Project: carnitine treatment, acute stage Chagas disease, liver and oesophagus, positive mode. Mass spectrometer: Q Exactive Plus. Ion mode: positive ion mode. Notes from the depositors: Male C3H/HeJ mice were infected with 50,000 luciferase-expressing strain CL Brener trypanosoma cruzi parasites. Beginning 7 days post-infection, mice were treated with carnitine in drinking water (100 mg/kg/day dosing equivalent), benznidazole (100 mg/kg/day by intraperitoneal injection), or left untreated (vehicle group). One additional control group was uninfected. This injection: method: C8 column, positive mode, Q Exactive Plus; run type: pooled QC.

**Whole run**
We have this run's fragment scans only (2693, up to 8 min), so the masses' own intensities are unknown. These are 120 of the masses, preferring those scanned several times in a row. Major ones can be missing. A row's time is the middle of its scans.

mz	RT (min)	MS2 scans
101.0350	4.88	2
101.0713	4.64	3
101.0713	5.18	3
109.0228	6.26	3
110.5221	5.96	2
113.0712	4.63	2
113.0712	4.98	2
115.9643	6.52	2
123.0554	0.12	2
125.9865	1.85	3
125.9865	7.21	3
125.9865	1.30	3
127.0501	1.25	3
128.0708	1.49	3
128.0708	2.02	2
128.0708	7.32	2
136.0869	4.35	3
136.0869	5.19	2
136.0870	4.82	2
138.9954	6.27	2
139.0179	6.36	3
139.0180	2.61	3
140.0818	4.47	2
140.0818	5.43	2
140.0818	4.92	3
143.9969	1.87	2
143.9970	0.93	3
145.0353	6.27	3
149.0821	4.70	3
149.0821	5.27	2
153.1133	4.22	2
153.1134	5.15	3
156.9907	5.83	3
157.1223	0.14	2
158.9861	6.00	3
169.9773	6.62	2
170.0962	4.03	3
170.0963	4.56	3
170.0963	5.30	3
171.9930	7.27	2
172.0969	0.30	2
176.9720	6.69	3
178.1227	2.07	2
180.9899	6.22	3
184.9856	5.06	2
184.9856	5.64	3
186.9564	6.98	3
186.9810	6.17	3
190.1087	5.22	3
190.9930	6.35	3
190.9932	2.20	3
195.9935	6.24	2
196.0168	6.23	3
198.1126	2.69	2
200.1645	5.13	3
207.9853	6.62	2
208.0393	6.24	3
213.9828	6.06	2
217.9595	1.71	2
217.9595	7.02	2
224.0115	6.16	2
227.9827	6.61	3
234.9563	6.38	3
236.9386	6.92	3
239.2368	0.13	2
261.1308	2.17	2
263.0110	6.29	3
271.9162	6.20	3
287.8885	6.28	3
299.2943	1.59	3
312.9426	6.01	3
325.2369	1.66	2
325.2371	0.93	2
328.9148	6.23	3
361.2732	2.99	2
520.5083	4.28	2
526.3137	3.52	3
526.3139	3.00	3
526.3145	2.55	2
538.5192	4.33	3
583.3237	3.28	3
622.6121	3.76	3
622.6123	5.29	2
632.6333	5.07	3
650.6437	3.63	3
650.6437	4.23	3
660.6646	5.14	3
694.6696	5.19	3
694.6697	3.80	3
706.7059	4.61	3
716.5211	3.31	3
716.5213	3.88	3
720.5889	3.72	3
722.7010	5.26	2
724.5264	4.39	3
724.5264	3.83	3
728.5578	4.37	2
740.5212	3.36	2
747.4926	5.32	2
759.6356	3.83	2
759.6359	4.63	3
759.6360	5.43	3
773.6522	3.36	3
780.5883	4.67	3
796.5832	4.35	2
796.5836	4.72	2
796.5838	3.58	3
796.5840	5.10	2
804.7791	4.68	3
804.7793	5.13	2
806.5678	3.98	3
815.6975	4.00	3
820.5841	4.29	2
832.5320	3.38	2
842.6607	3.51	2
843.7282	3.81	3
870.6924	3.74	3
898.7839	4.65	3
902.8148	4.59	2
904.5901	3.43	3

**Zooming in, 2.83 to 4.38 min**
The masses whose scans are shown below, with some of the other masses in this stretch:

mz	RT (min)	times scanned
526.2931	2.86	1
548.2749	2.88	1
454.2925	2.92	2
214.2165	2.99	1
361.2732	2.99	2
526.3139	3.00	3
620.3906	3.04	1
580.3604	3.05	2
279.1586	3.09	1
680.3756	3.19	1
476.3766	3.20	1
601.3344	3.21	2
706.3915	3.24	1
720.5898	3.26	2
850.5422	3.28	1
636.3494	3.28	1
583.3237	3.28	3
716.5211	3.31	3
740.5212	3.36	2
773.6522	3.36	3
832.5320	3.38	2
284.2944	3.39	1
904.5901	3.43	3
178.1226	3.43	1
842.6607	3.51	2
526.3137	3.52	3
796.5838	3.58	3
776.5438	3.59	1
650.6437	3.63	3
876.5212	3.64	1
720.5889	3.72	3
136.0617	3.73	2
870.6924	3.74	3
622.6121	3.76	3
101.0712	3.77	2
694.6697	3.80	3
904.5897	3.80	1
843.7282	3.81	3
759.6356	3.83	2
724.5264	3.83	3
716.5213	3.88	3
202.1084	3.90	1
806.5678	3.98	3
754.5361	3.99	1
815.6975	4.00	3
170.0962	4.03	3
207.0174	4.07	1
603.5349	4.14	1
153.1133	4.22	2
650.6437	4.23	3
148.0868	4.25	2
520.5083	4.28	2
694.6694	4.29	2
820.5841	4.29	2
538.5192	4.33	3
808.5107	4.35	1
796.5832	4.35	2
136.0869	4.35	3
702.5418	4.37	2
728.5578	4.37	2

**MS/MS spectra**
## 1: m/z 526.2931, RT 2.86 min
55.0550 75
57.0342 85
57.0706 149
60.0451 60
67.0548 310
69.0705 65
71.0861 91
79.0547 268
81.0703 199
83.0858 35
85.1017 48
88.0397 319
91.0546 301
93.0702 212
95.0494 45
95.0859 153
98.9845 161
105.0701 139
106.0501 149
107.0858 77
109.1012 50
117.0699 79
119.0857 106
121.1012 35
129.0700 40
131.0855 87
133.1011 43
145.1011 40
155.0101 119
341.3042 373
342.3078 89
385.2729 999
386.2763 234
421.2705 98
Lipid: LPE 22:6 (C27H44NO7P, [M+H]+).
Assigned peaks:
  55.0550 C4H7+
  57.0342 C3H5O+
  57.0706 C4H9+
  60.0451 C2H6NO+
  67.0548 C5H7+
  69.0705 C5H9+
  71.0861 C5H11+
  79.0547 C6H7+
  81.0703 C6H9+
  85.1017 C6H13+
  88.0397 C3H6NO2+
  91.0546 C7H7+
  93.0702 C7H9+
  95.0494 C6H7O+
  95.0859 C7H11+
  98.9845 H4O4P+
  105.0701 C8H9+
  106.0501 C3H8NO3+
  107.0858 C8H11+
  109.1012 C8H13+
  117.0699 C9H9+
  119.0857 C9H11+
  131.0855 C10H11+
  133.1011 C10H13+
  155.0101 C3H8O5P+

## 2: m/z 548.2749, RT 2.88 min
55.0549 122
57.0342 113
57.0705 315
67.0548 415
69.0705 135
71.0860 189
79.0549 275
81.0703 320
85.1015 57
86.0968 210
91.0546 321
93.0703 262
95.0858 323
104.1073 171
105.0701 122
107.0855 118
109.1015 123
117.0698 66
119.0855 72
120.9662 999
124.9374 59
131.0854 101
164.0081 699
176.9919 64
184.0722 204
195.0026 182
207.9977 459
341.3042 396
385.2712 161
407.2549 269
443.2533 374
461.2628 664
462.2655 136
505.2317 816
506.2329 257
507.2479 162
Comes out with scan 1, and the two masses fit one molecule, C27H44NO7P, as [M+H]+ there and [M+Na]+ here. That would make the ion C27H44NNaO7P+.
Assigned peaks:
  55.0549 C4H7+
  57.0342 C3H5O+
  57.0705 C4H9+
  67.0548 C5H7+
  69.0705 C5H9+
  71.0860 C5H11+
  79.0549 C6H7+
  81.0703 C6H9+
  85.1015 C6H13+
  86.0968 C5H12N+
  91.0546 C7H7+
  93.0703 C7H9+
  95.0858 C7H11+
  104.1073 C5H14NO+
  105.0701 C8H9+
  107.0855 C8H11+
  109.1015 C8H13+
  117.0698 C9H9+
  119.0855 C9H11+
  131.0854 C10H11+
  164.0081 C2H8NNaO4P+
  176.9919 C3H7NaO5P+
  195.0026 C3H9NaO6P+
  207.9977 C3H8NNaO6P+
  443.2533 C21H41NaO6P+
  507.2479 C25H41NaO7P+ (loss of C2H3N)

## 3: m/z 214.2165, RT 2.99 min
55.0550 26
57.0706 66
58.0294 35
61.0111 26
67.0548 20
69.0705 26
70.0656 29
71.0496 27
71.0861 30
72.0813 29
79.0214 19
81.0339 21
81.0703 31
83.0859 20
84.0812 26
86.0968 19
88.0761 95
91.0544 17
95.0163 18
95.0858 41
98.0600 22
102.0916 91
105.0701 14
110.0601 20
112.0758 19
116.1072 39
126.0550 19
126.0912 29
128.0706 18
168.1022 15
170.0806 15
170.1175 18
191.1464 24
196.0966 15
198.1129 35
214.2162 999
Likely formula C13H27NO ([M+H]+, ion C13H28NO+). (p = 0.97).
Assigned peaks:
  55.0550 C4H7+
  57.0706 C4H9+
  58.0294 C2H4NO+
  67.0548 C5H7+
  69.0705 C5H9+
  70.0656 C4H8N+
  71.0496 C4H7O+
  71.0861 C5H11+
  72.0813 C4H10N+
  81.0703 C6H9+
  83.0859 C6H11+
  84.0812 C5H10N+
  86.0968 C5H12N+
  88.0761 C4H10NO+
  95.0858 C7H11+
  102.0916 C5H12NO+
  116.1072 C6H14NO+ (loss of C7H14)
  214.2162 precursor
Ranked candidates for C13H27NO [M+H]+:
  40% N-methyldodecanamide, CCCCCCCCCCCC(=O)NC
  13% Tridecanamide, CCCCCCCCCCCCC(N)=O
  47% not listed

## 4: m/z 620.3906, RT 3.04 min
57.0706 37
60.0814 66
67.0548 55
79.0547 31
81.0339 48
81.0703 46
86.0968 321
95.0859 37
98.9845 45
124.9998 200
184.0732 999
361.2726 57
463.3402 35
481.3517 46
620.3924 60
Ion formula C31H59NO9P+; adduct and structure open. (p = 0.99). Likely class: Glycerophospholipids.
Assigned peaks:
  60.0814 C3H10N+
  67.0548 C5H7+
  81.0339 C5H5O+
  81.0703 C6H9+
  86.0968 C5H12N+
  98.9845 H4O4P+
  124.9998 C2H6O4P+
  184.0732 C5H15NO4P+
  620.3924 precursor

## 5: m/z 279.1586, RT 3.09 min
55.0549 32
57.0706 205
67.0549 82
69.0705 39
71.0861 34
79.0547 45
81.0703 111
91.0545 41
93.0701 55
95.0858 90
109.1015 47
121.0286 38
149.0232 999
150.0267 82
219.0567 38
Tentative: Dibutyl phthalate (C16H22O4, [M+H]+), CCCCOC(=O)c1ccccc1C(=O)OCCCC, or a close isomer.
Assigned peaks:
  55.0549 C4H7+
  57.0706 C4H9+
  67.0549 C5H7+
  69.0705 C5H9+
  79.0547 C6H7+
  81.0703 C6H9+
  95.0858 C7H11+
  109.1015 C8H13+
  121.0286 C7H5O2+
  149.0232 C8H5O3+

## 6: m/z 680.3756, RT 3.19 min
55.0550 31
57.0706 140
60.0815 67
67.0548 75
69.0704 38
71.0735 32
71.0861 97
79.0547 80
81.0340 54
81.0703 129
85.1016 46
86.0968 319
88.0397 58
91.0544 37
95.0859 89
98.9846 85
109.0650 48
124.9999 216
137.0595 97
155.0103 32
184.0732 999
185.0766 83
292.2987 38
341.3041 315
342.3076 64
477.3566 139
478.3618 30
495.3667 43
Low-mass fragments fit 95.0859 C7H11+, 88.0397 C3H6NO2+, 86.0968 C5H12N+, 81.0703 C6H9+, 81.0340 C5H5O+, 79.0547 C6H7+, 71.0861 C5H11+, 67.0548 C5H7+.

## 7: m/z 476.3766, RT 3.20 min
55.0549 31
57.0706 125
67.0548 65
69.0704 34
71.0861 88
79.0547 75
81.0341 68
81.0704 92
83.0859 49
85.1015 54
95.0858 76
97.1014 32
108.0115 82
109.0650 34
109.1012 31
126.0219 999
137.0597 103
Ion formula C26H54NO4S+; adduct and structure open. (p = 0.99). Likely class: Fatty Acyls.
Assigned peaks:
  57.0706 C4H9+
  67.0548 C5H7+
  71.0861 C5H11+
  79.0547 C6H7+
  81.0341 C5H5O+
  81.0704 C6H9+
  83.0859 C6H11+
  85.1015 C6H13+
  95.0858 C7H11+
  108.0115 C2H6NO2S+
  126.0219 C2H8NO3S+
  137.0597 C8H9O2+

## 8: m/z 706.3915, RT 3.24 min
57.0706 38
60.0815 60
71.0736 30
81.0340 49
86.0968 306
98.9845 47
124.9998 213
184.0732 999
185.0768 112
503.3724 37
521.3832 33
Likely formula C34H60NO12P ([M+H]+, ion C34H61NO12P+). (p = 0.78). Likely class: Glycerophospholipids.
Assigned peaks:
  60.0815 C3H10N+
  81.0340 C5H5O+
  86.0968 C5H12N+
  98.9845 H4O4P+
  124.9998 C2H6O4P+
  184.0732 C5H15NO4P+

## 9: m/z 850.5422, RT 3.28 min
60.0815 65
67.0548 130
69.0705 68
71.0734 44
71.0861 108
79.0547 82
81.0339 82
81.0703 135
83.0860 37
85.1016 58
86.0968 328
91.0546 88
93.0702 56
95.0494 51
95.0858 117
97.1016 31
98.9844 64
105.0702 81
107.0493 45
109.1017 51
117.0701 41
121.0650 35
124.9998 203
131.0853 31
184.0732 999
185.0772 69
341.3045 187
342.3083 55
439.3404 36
Low-mass fragments fit 109.1017 C8H13+, 105.0702 C8H9+, 95.0858 C7H11+, 95.0494 C6H7O+, 93.0702 C7H9+, 91.0546 C7H7+, 86.0968 C5H12N+, 85.1016 C6H13+, 81.0703 C6H9+, 81.0339 C5H5O+, 79.0547 C6H7+, 71.0861 C5H11+, 69.0705 C5H9+, 67.0548 C5H7+.

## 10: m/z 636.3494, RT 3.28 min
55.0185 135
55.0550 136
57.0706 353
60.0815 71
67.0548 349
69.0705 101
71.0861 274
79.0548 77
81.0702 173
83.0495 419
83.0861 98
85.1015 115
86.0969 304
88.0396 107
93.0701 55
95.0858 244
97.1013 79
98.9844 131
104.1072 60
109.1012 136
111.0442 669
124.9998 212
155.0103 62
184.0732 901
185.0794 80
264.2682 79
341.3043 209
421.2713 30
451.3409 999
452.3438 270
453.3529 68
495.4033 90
Low-mass fragments fit 111.0442 C6H7O2+, 109.1012 C8H13+, 104.1072 C5H14NO+, 97.1013 C7H13+, 95.0858 C7H11+, 93.0701 C7H9+, 88.0396 C3H6NO2+, 86.0969 C5H12N+, 85.1015 C6H13+, 83.0861 C6H11+, 83.0495 C5H7O+, 81.0702 C6H9+, 79.0548 C6H7+, 71.0861 C5H11+, 69.0705 C5H9+, 67.0548 C5H7+. Tentative formulas, best first: C35H51NNaO8+, score 0.09.

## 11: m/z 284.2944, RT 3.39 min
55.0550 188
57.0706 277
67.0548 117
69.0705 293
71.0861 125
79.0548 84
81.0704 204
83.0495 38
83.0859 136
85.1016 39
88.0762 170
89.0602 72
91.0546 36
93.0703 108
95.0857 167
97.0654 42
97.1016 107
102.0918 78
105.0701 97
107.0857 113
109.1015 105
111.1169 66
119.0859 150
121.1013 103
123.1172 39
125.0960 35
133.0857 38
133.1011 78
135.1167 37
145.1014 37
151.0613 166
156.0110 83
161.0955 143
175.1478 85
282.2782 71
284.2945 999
Ion formula C18H38NO+; adduct and structure open. (p = 0.96).
Assigned peaks:
  55.0550 C4H7+
  57.0706 C4H9+
  67.0548 C5H7+
  69.0705 C5H9+
  71.0861 C5H11+
  79.0548 C6H7+
  81.0704 C6H9+
  83.0495 C5H7O+
  83.0859 C6H11+
  85.1016 C6H13+
  93.0703 C7H9+
  95.0857 C7H11+
  97.0654 C6H9O+
  97.1016 C7H13+
  107.0857 C8H11+
  109.1015 C8H13+
  111.1169 C8H15+
  121.1013 C9H13+
  123.1172 C9H15+
  125.0960 C8H13O+
  135.1167 C10H15+
  284.2945 precursor

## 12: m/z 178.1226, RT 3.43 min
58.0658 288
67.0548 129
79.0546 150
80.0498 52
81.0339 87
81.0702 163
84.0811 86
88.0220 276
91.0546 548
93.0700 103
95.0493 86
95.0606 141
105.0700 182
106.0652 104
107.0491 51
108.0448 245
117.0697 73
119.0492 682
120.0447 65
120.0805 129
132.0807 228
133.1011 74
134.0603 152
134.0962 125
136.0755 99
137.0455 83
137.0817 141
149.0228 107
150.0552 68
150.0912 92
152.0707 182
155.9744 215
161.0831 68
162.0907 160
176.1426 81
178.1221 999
Ion formula C11H16NO+; adduct and structure open. (p = 1.00).
Assigned peaks:
  58.0658 C3H8N+
  67.0548 C5H7+
  79.0546 C6H7+ (loss of C5H9NO)
  80.0498 C5H6N+ (loss of C6H10O)
  81.0339 C5H5O+ (loss of C6H11N)
  81.0702 C6H9+ (loss of C5H7NO)
  84.0811 C5H10N+ (loss of C6H6O)
  91.0546 C7H7+ (loss of C4H9NO)
  93.0700 C7H9+ (loss of C4H7NO)
  95.0493 C6H7O+ (loss of C5H9N)
  105.0700 C8H9+ (loss of C3H7NO)
  106.0652 C7H8N+ (loss of C4H8O)
  107.0491 C7H7O+ (loss of C4H9N)
  108.0448 C6H6NO+ (loss of C5H10)
  117.0697 C9H9+ (loss of C2H7NO)
  119.0492 C8H7O+ (loss of C3H9N)
  120.0447 C7H6NO+ (loss of C4H10)
  120.0805 C8H10N+ (loss of C3H6O)
  132.0807 C9H10N+ (loss of C2H6O)
  133.1011 C10H13+ (loss of CH3NO)
  134.0603 C8H8NO+ (loss of C3H8)
  134.0962 C9H12N+ (loss of C2H4O)
  136.0755 C8H10NO+ (loss of C3H6)
  150.0912 C9H12NO+ (loss of C2H4)
  162.0907 C10H12NO+ (loss of CH4)
  178.1221 precursor
Ranked candidates:
  25% Deterenol, CC(C)NCC(O)c1ccc(O)cc1 as [M+H-H2O]+
  4% Phenmetrazine, CC1NCCOC1c1ccccc1 as [M+H]+
  71% not listed

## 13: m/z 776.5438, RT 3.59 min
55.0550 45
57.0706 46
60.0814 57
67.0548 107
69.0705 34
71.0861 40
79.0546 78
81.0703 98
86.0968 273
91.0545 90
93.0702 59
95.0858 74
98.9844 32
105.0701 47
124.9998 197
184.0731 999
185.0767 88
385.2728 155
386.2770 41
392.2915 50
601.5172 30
A weak lead: PS 35:1, C41H78NO10P, [M+H]+. (p = 0.51).
Assigned peaks:
  55.0550 C4H7+
  57.0706 C4H9+
  60.0814 C3H10N+
  67.0548 C5H7+
  79.0546 C6H7+
  81.0703 C6H9+
  86.0968 C5H12N+
  91.0545 C7H7+
  93.0702 C7H9+
  95.0858 C7H11+
  105.0701 C8H9+
  124.9998 C2H6O4P+
  184.0731 C5H15NO4P+
  385.2728 C18H42O6P+

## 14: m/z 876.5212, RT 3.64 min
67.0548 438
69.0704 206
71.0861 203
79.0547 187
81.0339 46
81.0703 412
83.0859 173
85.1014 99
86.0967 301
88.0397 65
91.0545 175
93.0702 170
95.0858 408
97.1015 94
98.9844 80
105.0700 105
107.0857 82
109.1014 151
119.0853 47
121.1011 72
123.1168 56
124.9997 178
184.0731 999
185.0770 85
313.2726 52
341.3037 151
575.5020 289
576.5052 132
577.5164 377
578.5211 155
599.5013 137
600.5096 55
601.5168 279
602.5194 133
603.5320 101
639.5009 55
Low-mass fragments fit 123.1168 C9H15+, 121.1011 C9H13+, 109.1014 C8H13+, 107.0857 C8H11+, 105.0700 C8H9+, 97.1015 C7H13+, 95.0858 C7H11+, 93.0702 C7H9+, 91.0545 C7H7+, 88.0397 C3H6NO2+, 86.0967 C5H12N+, 85.1014 C6H13+, 83.0859 C6H11+, 81.0703 C6H9+, 79.0547 C6H7+, 71.0861 C5H11+, 69.0704 C5H9+, 67.0548 C5H7+. Possible markers: 91.0545 (benzyl or tropylium).

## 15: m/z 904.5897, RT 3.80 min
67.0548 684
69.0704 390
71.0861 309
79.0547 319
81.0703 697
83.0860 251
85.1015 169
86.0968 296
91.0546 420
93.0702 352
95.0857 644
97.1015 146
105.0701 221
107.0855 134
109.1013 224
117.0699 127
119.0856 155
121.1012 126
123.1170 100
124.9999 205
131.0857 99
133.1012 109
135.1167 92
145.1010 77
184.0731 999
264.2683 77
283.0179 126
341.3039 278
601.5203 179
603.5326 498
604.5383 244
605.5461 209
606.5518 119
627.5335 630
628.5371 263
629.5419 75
Best ion formula, uncertain: C47H87NO13P+. (p = 0.72).
Assigned peaks:
  67.0548 C5H7+
  69.0704 C5H9+
  71.0861 C5H11+
  79.0547 C6H7+
  81.0703 C6H9+
  83.0860 C6H11+
  85.1015 C6H13+
  86.0968 C5H12N+
  91.0546 C7H7+
  93.0702 C7H9+
  95.0857 C7H11+
  97.1015 C7H13+
  105.0701 C8H9+
  107.0855 C8H11+
  109.1013 C8H13+
  117.0699 C9H9+
  119.0856 C9H11+
  121.1012 C9H13+
  123.1170 C9H15+
  124.9999 C2H6O4P+
  131.0857 C10H11+
  133.1012 C10H13+
  135.1167 C10H15+
  145.1010 C11H13+
  184.0731 C5H15NO4P+
  264.2683 C18H34N+
  601.5203 C39H69O4+

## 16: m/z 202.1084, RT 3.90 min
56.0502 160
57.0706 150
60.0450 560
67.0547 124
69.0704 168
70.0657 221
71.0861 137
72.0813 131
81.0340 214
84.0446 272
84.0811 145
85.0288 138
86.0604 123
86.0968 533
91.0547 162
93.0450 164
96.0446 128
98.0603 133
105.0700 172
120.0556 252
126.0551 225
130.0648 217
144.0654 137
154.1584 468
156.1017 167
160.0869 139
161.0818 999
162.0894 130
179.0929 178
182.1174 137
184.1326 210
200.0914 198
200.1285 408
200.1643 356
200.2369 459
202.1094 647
Best ion formula, uncertain: C10H12N5+. The call may need more than this one scan.

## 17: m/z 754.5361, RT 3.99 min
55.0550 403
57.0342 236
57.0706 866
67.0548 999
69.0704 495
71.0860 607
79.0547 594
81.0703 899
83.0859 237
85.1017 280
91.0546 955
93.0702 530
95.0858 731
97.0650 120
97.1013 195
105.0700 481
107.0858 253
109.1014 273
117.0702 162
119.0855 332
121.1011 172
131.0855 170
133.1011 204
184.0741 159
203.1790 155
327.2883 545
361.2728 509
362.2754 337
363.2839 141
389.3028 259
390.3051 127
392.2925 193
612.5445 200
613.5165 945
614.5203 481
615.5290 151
Ion formula C42H77NO8P+; adduct and structure open. (p = 1.00).
Assigned peaks:
  55.0550 C4H7+
  57.0342 C3H5O+
  57.0706 C4H9+
  67.0548 C5H7+
  69.0704 C5H9+
  71.0860 C5H11+
  79.0547 C6H7+
  81.0703 C6H9+
  83.0859 C6H11+
  85.1017 C6H13+
  91.0546 C7H7+
  93.0702 C7H9+
  95.0858 C7H11+
  97.0650 C6H9O+
  97.1013 C7H13+
  105.0700 C8H9+
  107.0858 C8H11+
  109.1014 C8H13+
  117.0702 C9H9+
  119.0855 C9H11+
  121.1011 C9H13+
  131.0855 C10H11+
  133.1011 C10H13+
  184.0741 C5H15NO4P+
  203.1790 C15H23+
  392.2925 C20H43NO4P+

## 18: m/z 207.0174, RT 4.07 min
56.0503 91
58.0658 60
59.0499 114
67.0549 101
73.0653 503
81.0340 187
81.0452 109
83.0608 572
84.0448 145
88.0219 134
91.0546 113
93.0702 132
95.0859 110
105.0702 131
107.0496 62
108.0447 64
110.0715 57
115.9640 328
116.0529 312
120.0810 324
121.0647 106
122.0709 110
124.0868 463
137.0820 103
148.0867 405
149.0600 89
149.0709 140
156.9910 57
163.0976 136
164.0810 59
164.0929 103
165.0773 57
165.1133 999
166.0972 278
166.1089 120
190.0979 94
Low-mass fragments fit 84.0448 C4H6NO+, 83.0608 C4H7N2+, 81.0452 C4H5N2+.

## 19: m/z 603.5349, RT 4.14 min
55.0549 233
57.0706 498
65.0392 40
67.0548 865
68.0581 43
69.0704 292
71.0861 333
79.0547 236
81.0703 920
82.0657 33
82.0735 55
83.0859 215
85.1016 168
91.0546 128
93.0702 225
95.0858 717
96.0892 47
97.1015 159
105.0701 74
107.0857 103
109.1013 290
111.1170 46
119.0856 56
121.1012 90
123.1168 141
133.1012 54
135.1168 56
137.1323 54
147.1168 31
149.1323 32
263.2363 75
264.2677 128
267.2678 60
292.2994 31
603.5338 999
Ion formula C39H71O4+; adduct and structure open. (p = 0.93).
Assigned peaks:
  55.0549 C4H7+
  57.0706 C4H9+
  65.0392 C5H5+
  67.0548 C5H7+
  69.0704 C5H9+
  71.0861 C5H11+
  79.0547 C6H7+
  81.0703 C6H9+
  83.0859 C6H11+
  85.1016 C6H13+
  91.0546 C7H7+
  93.0702 C7H9+
  95.0858 C7H11+
  97.1015 C7H13+
  105.0701 C8H9+
  107.0857 C8H11+
  109.1013 C8H13+
  111.1170 C8H15+
  119.0856 C9H11+
  121.1012 C9H13+
  123.1168 C9H15+
  133.1012 C10H13+
  135.1168 C10H15+
  137.1323 C10H17+
  267.2678 C18H35O+
  603.5338 precursor

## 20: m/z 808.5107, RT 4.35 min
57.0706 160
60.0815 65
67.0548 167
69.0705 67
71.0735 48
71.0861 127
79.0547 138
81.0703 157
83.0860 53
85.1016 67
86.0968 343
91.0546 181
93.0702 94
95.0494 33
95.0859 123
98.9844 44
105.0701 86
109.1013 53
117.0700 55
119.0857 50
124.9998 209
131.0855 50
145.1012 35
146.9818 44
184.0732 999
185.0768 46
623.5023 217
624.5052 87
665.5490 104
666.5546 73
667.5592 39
Probably PS 38:6, C44H74NO10P, as [M+H]+. (p = 0.85).
Assigned peaks:
  57.0706 C4H9+
  60.0815 C3H10N+
  67.0548 C5H7+
  69.0705 C5H9+
  71.0861 C5H11+
  79.0547 C6H7+
  81.0703 C6H9+
  83.0860 C6H11+
  85.1016 C6H13+
  86.0968 C5H12N+
  91.0546 C7H7+
  93.0702 C7H9+
  95.0859 C7H11+
  98.9844 H4O4P+
  105.0701 C8H9+
  109.1013 C8H13+
  117.0700 C9H9+
  119.0857 C9H11+
  124.9998 C2H6O4P+
  131.0855 C10H11+
  184.0732 C5H15NO4P+

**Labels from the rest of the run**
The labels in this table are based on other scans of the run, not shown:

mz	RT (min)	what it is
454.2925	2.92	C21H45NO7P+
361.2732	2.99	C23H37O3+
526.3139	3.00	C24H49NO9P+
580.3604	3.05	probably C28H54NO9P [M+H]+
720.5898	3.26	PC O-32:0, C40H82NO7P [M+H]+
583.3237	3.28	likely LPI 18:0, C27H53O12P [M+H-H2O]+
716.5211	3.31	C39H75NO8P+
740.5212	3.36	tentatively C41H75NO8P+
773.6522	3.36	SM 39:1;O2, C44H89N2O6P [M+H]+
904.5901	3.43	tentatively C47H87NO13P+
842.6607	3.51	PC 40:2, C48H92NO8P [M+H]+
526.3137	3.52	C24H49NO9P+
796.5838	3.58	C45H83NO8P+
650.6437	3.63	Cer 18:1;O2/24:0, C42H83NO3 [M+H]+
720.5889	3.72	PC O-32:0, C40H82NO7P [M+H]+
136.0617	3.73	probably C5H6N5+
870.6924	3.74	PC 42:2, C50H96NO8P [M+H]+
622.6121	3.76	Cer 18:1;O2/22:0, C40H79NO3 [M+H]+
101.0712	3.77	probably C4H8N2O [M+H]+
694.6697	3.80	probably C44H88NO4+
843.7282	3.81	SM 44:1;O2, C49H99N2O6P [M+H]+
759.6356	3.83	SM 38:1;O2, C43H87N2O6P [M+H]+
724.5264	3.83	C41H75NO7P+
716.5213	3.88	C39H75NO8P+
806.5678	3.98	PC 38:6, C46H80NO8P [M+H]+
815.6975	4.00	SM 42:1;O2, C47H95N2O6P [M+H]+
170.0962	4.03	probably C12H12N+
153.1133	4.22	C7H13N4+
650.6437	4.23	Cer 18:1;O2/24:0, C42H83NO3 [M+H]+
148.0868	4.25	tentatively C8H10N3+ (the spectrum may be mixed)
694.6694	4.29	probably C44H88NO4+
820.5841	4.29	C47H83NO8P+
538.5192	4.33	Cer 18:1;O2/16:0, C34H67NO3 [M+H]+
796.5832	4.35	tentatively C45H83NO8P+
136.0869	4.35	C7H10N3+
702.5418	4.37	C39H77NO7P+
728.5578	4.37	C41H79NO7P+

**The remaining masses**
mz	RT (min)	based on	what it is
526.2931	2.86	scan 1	LPE 22:6, C27H44NO7P [M+H]+
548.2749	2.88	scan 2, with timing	probably [M+Na]+ of the molecule that gives 526.2931 (LPE 22:6)
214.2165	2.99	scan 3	probably C13H27NO [M+H]+
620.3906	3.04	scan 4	C31H59NO9P+
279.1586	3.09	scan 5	tentatively Dibutyl phthalate or an isomer, C16H22O4 [M+H]+, usually a lab contaminant
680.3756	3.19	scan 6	unassigned
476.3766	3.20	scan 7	C26H54NO4S+
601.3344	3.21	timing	probably [M+H]+ of the molecule that gives 583.3237 (likely LPI 18:0)
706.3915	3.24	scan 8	probably C34H60NO12P [M+H]+
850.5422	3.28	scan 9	unassigned
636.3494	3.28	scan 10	unassigned
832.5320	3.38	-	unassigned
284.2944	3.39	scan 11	C18H38NO+
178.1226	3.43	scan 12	C11H16NO+
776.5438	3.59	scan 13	tentatively PS 35:1, C41H78NO10P [M+H]+
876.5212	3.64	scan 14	unassigned
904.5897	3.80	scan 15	tentatively C47H87NO13P+
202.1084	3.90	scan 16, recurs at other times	tentatively C10H12N5+ (perhaps background, or a peak's tail)
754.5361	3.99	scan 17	C42H77NO8P+
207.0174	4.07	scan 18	unassigned
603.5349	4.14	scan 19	C39H71O4+
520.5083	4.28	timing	probably [M+H-H2O]+ of the molecule that gives 538.5192 (Cer 18:1;O2/16:0)
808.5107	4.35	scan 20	likely PS 38:6, C44H74NO10P [M+H]+

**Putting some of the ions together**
- At 2.86 min, 2 masses probably come from one molecule, LPE 22:6 (C27H44NO7P): 526.2931 [M+H]+ and 548.2749 [M+Na]+.
- At 3.28 min, 2 masses probably come from one molecule, likely LPI 18:0 (C27H53O12P): 583.3237 [M+H-H2O]+ and 601.3344 [M+H]+.
- At 4.33 min, 2 masses probably come from one molecule, Cer 18:1;O2/16:0 (C34H67NO3): 538.5192 [M+H]+ and 520.5083 [M+H-H2O]+.